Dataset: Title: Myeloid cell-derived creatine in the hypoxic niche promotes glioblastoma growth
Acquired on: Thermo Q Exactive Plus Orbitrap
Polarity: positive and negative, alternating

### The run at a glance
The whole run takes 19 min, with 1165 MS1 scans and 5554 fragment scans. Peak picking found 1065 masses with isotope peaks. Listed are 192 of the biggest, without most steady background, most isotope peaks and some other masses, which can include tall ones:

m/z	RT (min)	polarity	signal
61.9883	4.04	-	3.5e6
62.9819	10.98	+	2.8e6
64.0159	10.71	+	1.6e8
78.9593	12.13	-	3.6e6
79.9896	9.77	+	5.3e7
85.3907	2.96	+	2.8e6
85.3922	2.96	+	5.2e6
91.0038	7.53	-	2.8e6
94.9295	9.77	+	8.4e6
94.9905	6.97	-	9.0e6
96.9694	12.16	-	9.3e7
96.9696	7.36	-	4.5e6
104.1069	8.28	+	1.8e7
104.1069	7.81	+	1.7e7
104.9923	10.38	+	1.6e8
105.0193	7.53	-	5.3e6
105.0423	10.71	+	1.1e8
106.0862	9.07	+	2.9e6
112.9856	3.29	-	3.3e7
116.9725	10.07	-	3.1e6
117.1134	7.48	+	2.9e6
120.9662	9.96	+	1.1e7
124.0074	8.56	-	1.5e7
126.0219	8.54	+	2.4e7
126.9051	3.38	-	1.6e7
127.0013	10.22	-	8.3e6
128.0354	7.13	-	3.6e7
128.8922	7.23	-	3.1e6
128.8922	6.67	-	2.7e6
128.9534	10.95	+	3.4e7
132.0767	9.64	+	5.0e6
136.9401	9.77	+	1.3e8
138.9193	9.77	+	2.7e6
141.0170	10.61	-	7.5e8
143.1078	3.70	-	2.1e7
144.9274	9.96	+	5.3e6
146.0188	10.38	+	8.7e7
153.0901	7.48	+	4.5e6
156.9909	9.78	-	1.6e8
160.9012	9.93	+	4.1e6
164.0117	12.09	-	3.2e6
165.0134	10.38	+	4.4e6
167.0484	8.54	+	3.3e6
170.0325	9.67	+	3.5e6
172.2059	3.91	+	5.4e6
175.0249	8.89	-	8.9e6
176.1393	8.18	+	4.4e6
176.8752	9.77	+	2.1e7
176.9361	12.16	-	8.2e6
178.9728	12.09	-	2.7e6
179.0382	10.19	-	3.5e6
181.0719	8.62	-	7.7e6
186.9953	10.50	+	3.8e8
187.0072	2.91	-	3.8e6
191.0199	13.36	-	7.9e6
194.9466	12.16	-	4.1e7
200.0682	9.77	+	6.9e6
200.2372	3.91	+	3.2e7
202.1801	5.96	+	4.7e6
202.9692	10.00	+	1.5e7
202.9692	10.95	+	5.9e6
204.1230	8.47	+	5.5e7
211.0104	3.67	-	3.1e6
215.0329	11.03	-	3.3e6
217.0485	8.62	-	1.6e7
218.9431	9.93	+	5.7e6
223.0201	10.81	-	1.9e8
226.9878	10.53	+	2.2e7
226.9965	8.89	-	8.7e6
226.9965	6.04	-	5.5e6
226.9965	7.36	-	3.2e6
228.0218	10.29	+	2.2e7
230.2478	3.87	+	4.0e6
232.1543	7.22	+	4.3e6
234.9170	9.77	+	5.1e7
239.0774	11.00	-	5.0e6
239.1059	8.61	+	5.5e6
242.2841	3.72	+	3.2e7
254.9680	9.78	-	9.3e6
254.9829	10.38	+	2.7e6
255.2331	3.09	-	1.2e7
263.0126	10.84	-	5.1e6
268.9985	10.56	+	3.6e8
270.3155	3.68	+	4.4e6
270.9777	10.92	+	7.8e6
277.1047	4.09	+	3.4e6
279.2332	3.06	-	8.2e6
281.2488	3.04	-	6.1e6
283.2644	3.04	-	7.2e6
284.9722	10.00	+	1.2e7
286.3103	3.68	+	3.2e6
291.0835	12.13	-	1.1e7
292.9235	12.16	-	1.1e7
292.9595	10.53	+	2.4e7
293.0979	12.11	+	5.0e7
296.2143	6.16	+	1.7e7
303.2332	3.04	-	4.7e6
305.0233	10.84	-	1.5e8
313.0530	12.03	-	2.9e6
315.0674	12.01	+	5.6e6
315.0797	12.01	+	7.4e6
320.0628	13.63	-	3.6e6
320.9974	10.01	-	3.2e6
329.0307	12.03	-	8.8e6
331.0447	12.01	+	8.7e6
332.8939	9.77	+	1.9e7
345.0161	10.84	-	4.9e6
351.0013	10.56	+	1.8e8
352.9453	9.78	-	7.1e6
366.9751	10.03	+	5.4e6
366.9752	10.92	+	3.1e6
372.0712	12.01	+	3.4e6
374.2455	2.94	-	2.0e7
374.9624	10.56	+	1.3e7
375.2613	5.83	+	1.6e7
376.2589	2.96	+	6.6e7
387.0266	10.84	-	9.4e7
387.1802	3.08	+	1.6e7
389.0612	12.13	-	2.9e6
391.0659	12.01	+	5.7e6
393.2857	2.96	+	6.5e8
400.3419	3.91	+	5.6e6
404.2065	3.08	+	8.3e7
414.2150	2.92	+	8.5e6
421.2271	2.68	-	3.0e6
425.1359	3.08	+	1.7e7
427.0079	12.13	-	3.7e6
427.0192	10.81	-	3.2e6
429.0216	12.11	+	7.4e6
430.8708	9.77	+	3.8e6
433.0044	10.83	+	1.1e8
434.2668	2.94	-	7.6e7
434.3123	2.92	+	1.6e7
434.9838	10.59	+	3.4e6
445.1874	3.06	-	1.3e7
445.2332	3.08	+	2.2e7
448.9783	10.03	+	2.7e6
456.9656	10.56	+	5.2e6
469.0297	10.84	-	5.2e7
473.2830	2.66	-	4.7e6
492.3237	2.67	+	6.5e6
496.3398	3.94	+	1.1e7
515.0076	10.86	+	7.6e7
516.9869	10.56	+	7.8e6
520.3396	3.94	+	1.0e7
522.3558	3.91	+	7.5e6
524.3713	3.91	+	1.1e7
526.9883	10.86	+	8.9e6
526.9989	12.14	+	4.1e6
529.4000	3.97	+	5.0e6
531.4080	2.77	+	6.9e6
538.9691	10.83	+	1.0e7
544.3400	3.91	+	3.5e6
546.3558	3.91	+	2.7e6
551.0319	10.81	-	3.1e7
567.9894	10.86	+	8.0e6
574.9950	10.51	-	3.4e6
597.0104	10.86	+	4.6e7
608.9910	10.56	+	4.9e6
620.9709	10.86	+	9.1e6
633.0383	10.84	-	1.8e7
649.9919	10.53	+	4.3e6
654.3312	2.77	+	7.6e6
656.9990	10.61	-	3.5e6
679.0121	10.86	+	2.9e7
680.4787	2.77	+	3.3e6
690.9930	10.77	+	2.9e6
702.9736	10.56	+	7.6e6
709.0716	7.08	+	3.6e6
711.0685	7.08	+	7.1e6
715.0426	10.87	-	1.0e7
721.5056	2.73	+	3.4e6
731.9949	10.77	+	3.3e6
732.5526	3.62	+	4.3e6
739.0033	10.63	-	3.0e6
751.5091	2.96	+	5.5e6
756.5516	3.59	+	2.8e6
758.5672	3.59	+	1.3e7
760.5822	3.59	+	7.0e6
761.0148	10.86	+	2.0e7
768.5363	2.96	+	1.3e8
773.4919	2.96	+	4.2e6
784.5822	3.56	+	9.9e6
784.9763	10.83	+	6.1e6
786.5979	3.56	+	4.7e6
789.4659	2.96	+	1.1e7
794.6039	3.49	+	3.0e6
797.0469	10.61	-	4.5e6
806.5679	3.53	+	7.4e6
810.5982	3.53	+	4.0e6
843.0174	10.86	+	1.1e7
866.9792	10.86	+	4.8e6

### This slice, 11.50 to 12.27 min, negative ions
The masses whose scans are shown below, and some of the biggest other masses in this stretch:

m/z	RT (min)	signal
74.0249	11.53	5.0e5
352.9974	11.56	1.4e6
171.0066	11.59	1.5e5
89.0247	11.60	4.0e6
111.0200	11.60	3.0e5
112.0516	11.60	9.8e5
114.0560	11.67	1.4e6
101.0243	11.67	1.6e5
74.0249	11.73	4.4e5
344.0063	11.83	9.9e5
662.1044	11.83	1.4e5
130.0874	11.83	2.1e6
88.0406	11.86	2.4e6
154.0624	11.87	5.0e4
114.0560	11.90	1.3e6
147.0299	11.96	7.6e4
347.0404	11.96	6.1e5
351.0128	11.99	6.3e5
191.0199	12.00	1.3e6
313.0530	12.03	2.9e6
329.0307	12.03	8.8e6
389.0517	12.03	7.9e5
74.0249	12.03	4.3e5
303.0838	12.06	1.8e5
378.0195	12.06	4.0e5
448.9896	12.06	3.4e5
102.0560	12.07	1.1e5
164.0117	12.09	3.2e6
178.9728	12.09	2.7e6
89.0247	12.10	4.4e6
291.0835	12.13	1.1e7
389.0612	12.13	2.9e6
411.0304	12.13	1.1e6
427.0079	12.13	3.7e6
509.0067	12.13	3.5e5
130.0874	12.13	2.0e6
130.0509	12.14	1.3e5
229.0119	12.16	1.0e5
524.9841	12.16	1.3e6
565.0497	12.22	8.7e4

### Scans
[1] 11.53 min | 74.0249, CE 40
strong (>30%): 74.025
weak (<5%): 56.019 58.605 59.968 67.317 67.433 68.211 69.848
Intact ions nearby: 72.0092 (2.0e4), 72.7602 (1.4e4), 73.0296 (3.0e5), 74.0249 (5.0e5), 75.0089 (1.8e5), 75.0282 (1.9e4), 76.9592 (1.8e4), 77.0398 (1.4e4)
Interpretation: Ion formula C2H4NO2-; adduct and structure open. Possibly formed in the source.

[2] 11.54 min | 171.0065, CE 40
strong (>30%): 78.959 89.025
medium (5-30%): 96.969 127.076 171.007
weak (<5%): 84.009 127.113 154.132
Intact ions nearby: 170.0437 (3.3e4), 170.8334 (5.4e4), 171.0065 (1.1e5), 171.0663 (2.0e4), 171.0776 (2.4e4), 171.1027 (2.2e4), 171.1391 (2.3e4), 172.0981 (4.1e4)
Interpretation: Ion C3H8O6P-, likely [M-H]- of C3H9O6P; structure open. A better scan would help confirm this. The spectrum may be mixed.
Structure candidates for C3H9O6P [M-H]-, most likely first:
Glycerol 3-phosphate, O=P(O)(O)OCC(O)CO 0.22
Glycerol 2-phosphate, O=P(O)(O)OC(CO)CO 0.10
1,1-dihydroxypropan-2-yl dihydrogen phosphate, CC(OP(=O)(O)O)C(O)O 0.08
other 0.60
Peak formulas, by exact mass:
78.959 O3P- (C3H8O3 lost)
89.025 C3H5O3- (H3O3P lost)
96.969 H2O4P- (C3H6O2 lost)
171.007 precursor

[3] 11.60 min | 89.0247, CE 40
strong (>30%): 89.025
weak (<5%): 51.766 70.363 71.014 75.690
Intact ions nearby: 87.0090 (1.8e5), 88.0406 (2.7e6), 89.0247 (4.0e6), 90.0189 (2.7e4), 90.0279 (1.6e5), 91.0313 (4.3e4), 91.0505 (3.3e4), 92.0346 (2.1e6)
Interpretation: Tentative composition C3H5O3-. A better scan would help confirm this.

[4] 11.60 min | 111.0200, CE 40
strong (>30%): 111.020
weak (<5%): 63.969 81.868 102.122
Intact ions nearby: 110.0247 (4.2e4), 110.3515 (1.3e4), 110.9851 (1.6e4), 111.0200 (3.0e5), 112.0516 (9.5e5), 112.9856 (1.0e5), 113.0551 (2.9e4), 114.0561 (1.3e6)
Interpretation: Tentative composition C4H3N2O2-.

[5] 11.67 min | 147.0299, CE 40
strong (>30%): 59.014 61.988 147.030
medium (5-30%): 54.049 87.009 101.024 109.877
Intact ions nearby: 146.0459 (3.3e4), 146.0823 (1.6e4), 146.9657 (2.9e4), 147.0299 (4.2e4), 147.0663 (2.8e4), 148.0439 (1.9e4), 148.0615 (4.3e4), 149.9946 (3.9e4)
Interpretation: Tentative composition C5H7O5-. The spectrum may be mixed.

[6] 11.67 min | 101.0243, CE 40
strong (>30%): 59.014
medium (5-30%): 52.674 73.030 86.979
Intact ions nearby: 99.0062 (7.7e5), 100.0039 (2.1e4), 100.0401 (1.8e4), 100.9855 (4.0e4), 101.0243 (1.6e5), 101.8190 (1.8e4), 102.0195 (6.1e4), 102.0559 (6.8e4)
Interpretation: Ion formula C4H5O3-; adduct and structure open.
Peak formulas, by exact mass:
59.014 C2H3O2- (C2H2O lost)
73.030 C3H5O2- (CO lost)

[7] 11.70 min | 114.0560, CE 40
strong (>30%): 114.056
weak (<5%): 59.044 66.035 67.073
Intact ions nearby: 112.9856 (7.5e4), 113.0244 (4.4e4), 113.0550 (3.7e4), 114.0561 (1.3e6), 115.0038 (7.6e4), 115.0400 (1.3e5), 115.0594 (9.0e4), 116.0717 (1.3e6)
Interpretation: Ion C5H8NO2-, likely [M-H]- of C5H9NO2; structure open.

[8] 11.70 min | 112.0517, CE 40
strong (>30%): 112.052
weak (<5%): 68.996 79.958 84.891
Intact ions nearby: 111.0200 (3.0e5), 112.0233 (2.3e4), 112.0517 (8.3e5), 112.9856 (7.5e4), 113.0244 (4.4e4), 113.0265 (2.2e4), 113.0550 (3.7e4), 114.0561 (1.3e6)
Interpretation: Tentative composition C4H6N3O-.

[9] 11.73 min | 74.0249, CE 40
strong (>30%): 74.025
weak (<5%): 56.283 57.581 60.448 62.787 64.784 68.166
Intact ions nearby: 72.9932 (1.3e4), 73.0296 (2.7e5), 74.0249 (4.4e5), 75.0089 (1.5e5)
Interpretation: Ion formula C2H4NO2-; adduct and structure open. Possibly formed in the source.

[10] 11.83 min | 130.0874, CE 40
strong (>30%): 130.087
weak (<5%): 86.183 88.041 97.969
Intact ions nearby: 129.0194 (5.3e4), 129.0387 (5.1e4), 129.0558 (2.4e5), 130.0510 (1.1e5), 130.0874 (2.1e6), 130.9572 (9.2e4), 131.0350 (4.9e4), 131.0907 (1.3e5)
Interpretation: Ion formula C6H12NO2-; adduct and structure open. Class: Carboxylic acids and derivatives. A better scan would help confirm this.
Peak formulas, by exact mass:
88.041 C3H6NO2- (C3H6 lost)
130.087 precursor

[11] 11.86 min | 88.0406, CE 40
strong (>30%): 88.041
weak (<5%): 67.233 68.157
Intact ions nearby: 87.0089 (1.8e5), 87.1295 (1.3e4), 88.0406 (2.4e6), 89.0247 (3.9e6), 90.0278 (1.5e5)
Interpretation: Tentative composition C3H6NO2-. Possibly formed in the source.

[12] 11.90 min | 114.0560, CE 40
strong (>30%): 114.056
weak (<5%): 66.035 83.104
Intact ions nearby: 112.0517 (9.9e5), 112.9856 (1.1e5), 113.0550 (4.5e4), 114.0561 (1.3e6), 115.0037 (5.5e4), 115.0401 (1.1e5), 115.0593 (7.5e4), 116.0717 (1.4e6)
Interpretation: Ion C5H8NO2-, likely [M-H]- of C5H9NO2; structure open. A better scan would help confirm this.
Peak formulas, by exact mass:
66.035 C4H4N- (CH4O2 lost)
114.056 precursor

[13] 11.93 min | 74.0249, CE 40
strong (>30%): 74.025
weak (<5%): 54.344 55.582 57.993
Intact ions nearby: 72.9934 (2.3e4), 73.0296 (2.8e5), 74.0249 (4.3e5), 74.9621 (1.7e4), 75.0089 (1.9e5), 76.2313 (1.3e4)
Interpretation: Ion formula C2H4NO2-; adduct and structure open. Possibly formed in the source.

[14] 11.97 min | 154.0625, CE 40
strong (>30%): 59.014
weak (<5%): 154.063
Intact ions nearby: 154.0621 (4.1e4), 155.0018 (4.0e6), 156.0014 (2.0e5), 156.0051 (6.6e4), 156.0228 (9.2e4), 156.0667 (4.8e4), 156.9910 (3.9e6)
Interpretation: histidine, NC(Cc1c[nH]cn1)C(=O)O or a close isomer (C6H9N3O2, [M-H]-). Class: Carboxylic acids and derivatives.
Structure candidates for C6H9N3O2 [M-H]-, most likely first:
histidine, NC(Cc1c[nH]cn1)C(=O)O 0.48
other 0.52
Peak formulas, by exact mass:
59.014 C2H3O2- (C4H5N3 lost)
154.063 precursor

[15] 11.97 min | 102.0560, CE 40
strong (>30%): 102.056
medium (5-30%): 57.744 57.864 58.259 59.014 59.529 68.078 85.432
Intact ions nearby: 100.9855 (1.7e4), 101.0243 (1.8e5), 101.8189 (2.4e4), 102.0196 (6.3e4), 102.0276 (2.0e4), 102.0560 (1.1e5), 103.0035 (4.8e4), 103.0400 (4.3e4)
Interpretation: Ion formula C4H8NO2-; adduct and structure open. A better scan would help confirm this. The spectrum may be mixed.

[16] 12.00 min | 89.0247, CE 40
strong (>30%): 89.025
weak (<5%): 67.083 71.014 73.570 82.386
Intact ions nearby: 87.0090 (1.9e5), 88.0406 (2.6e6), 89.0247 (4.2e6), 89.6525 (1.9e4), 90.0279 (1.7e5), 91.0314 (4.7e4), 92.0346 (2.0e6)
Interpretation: Ion formula C3H5O3-; adduct and structure open. A better scan would help confirm this.

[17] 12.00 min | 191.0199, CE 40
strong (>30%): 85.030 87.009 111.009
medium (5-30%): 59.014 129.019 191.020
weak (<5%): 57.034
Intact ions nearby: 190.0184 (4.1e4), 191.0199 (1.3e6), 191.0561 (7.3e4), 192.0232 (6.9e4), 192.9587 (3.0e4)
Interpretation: [M-H]-, C6H8O7, O=C(O)CC(O)(CC(=O)O)C(=O)O, Citric acid [level 2] A positional isomer or stereoisomer could give the same spectrum. Class: Organic acids and derivatives > Carboxylic acids and derivatives.
Peak formulas, by exact mass:
57.034 C3H5O-
59.014 C2H3O2- acetate or sugar cross-ring ion
85.030 C4H5O2-
87.009 C3H3O3-
111.009 C5H3O3- (CH4O4 lost)
129.019 C5H5O4- (CH2O3 lost)
191.020 precursor

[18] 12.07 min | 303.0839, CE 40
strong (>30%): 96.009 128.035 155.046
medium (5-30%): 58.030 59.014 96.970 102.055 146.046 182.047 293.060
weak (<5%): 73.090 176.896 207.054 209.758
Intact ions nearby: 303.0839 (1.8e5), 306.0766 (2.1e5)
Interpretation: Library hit: spaglumic acid; C11H16N2O8; [M-H]-; CC(=O)NC(CC(=O)O)C(=O)NC(CCC(=O)O)C(=O)O. No standard was run, so an isomer is possible. Belongs to Organic acids and derivatives / Carboxylic acids and derivatives.
Peak formulas, by exact mass:
58.030 C2H4NO-
59.014 C2H3O2- acetate or sugar cross-ring ion
96.009 C4H2NO2-
102.055 C4H8NO2-
128.035 C5H6NO3- from *C(CC(=O)O)NC(C)=O
146.046 C5H8NO4- from *NC(CCC(=O)O)C(=O)O
155.046 C6H7N2O3-

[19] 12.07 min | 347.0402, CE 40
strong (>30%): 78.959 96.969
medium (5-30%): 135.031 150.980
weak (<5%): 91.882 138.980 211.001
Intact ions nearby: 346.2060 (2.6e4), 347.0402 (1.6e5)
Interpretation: C10H13N4O8P, seen as [M-H]-. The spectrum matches Inosine-5'-monophosphate, c12nc[nH]c(=O)c1ncn2C1OC(COP(=O)(O)O)C(O)C1O (MSI level 2). (Purine nucleotides).
Peak formulas, by exact mass:
78.959 O3P- metaphosphate
96.969 H2O4P- dihydrogen phosphate
135.031 C5H3N4O- from *n1cnc2c(=O)[nH]cnc21
138.980 C2H4O5P-
150.980 C3H4O5P-
211.001 C5H8O7P- from *C1OC(COP(=O)(O)O)C(O)C1O

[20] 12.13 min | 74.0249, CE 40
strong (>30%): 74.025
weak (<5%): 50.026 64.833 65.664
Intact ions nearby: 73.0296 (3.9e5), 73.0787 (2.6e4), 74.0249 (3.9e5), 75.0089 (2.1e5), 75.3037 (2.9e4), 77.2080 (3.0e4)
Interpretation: Ion formula C2H4NO2-; adduct and structure open. Possibly formed in the source.

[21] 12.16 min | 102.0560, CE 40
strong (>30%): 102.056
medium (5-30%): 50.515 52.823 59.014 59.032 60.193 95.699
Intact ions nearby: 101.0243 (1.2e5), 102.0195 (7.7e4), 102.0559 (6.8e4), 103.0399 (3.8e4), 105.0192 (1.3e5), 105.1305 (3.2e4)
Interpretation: Ion formula C4H8NO2-; adduct and structure open. A better scan would help confirm this. The spectrum may be mixed.

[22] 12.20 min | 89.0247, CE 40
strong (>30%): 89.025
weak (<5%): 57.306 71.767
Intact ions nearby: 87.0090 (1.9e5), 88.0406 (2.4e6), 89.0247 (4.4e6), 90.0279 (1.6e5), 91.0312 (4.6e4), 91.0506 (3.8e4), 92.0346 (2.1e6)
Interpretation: Ion formula C3H5O3-; adduct and structure open. A better scan would help confirm this.

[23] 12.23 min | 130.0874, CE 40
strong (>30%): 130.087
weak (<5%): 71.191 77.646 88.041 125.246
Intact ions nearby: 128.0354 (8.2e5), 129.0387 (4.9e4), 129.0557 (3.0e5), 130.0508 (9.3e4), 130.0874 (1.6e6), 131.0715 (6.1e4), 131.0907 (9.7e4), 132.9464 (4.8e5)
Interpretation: Ion formula C6H12NO2-; adduct and structure open. A better scan would help confirm this.

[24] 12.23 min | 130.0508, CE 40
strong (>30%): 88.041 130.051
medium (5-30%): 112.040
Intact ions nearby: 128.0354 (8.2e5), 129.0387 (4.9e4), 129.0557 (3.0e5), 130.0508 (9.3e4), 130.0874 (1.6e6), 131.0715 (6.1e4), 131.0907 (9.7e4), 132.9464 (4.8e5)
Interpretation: Ion C5H8NO3-, likely [M-H]- of C5H9NO3; structure open. Class: Carboxylic acids and derivatives. A better scan would help confirm this. The spectrum may be mixed.
Structure candidates for C5H9NO3 [M-H]-, most likely first:
N-acetylalanine, CC(=O)NC(C)C(=O)O 0.43
2-(1-hydroxyethenylamino)propanoic acid, C=C(O)NC(C)C(=O)O 0.16
N-Acetyl-beta-alanine, CC(=O)NCCC(=O)O 0.14
other 0.27
Peak formulas, by exact mass:
88.041 C3H6NO2- (C2H2O lost)
112.040 C5H6NO2- (H2O lost)
130.051 precursor

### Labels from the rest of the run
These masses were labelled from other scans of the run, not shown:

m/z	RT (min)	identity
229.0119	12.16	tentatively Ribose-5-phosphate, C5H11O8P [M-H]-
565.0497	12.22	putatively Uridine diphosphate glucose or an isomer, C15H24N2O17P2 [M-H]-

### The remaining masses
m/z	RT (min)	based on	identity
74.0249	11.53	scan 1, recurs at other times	probably C2H4NO2- (perhaps background, or a peak's tail)
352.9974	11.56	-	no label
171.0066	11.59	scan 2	probably C3H9O6P [M-H]- (the spectrum may be mixed)
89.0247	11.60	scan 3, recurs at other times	tentatively C3H5O3- (perhaps background, or a peak's tail)
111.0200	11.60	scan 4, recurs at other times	tentatively C4H3N2O2- (perhaps background, or a peak's tail)
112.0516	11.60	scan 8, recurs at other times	tentatively C4H6N3O- (perhaps background, or a peak's tail)
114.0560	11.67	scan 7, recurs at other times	probably C5H9NO2 [M-H]- (perhaps background, or a peak's tail)
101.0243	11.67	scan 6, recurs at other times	C4H5O3- (perhaps background, or a peak's tail)
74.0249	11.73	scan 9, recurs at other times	probably C2H4NO2- (perhaps background, or a peak's tail)
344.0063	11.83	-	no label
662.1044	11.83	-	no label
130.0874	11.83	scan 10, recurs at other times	probably C6H12NO2- (perhaps background, or a peak's tail)
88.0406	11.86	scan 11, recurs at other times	tentatively C3H6NO2- (perhaps background, or a peak's tail)
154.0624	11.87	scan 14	histidine or an isomer, C6H9N3O2 [M-H]-
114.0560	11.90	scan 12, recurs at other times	probably C5H9NO2 [M-H]- (perhaps background, or a peak's tail)
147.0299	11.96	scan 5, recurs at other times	tentatively C5H7O5- (the spectrum may be mixed) (perhaps background, or a peak's tail)
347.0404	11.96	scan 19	putatively Inosine-5'-monophosphate, C10H13N4O8P [M-H]-
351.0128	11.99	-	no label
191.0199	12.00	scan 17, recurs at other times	putatively Citric acid, C6H8O7 [M-H]- (perhaps background, or a peak's tail)
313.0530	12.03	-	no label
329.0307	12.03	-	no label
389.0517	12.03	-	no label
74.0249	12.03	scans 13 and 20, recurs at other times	probably C2H4NO2- (perhaps background, or a peak's tail)
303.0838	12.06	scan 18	putatively spaglumic acid, C11H16N2O8 [M-H]-
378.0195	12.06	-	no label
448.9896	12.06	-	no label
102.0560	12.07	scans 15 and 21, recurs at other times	probably C4H8NO2- (the spectrum may be mixed) (perhaps background, or a peak's tail)
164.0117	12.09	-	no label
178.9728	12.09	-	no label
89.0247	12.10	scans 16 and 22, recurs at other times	probably C3H5O3- (perhaps background, or a peak's tail)
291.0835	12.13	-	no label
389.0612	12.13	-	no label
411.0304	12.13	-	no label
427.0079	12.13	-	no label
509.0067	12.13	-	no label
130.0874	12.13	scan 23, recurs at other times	probably C6H12NO2- (perhaps background, or a peak's tail)
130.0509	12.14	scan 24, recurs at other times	probably C5H9NO3 [M-H]- (the spectrum may be mixed) (perhaps background, or a peak's tail)
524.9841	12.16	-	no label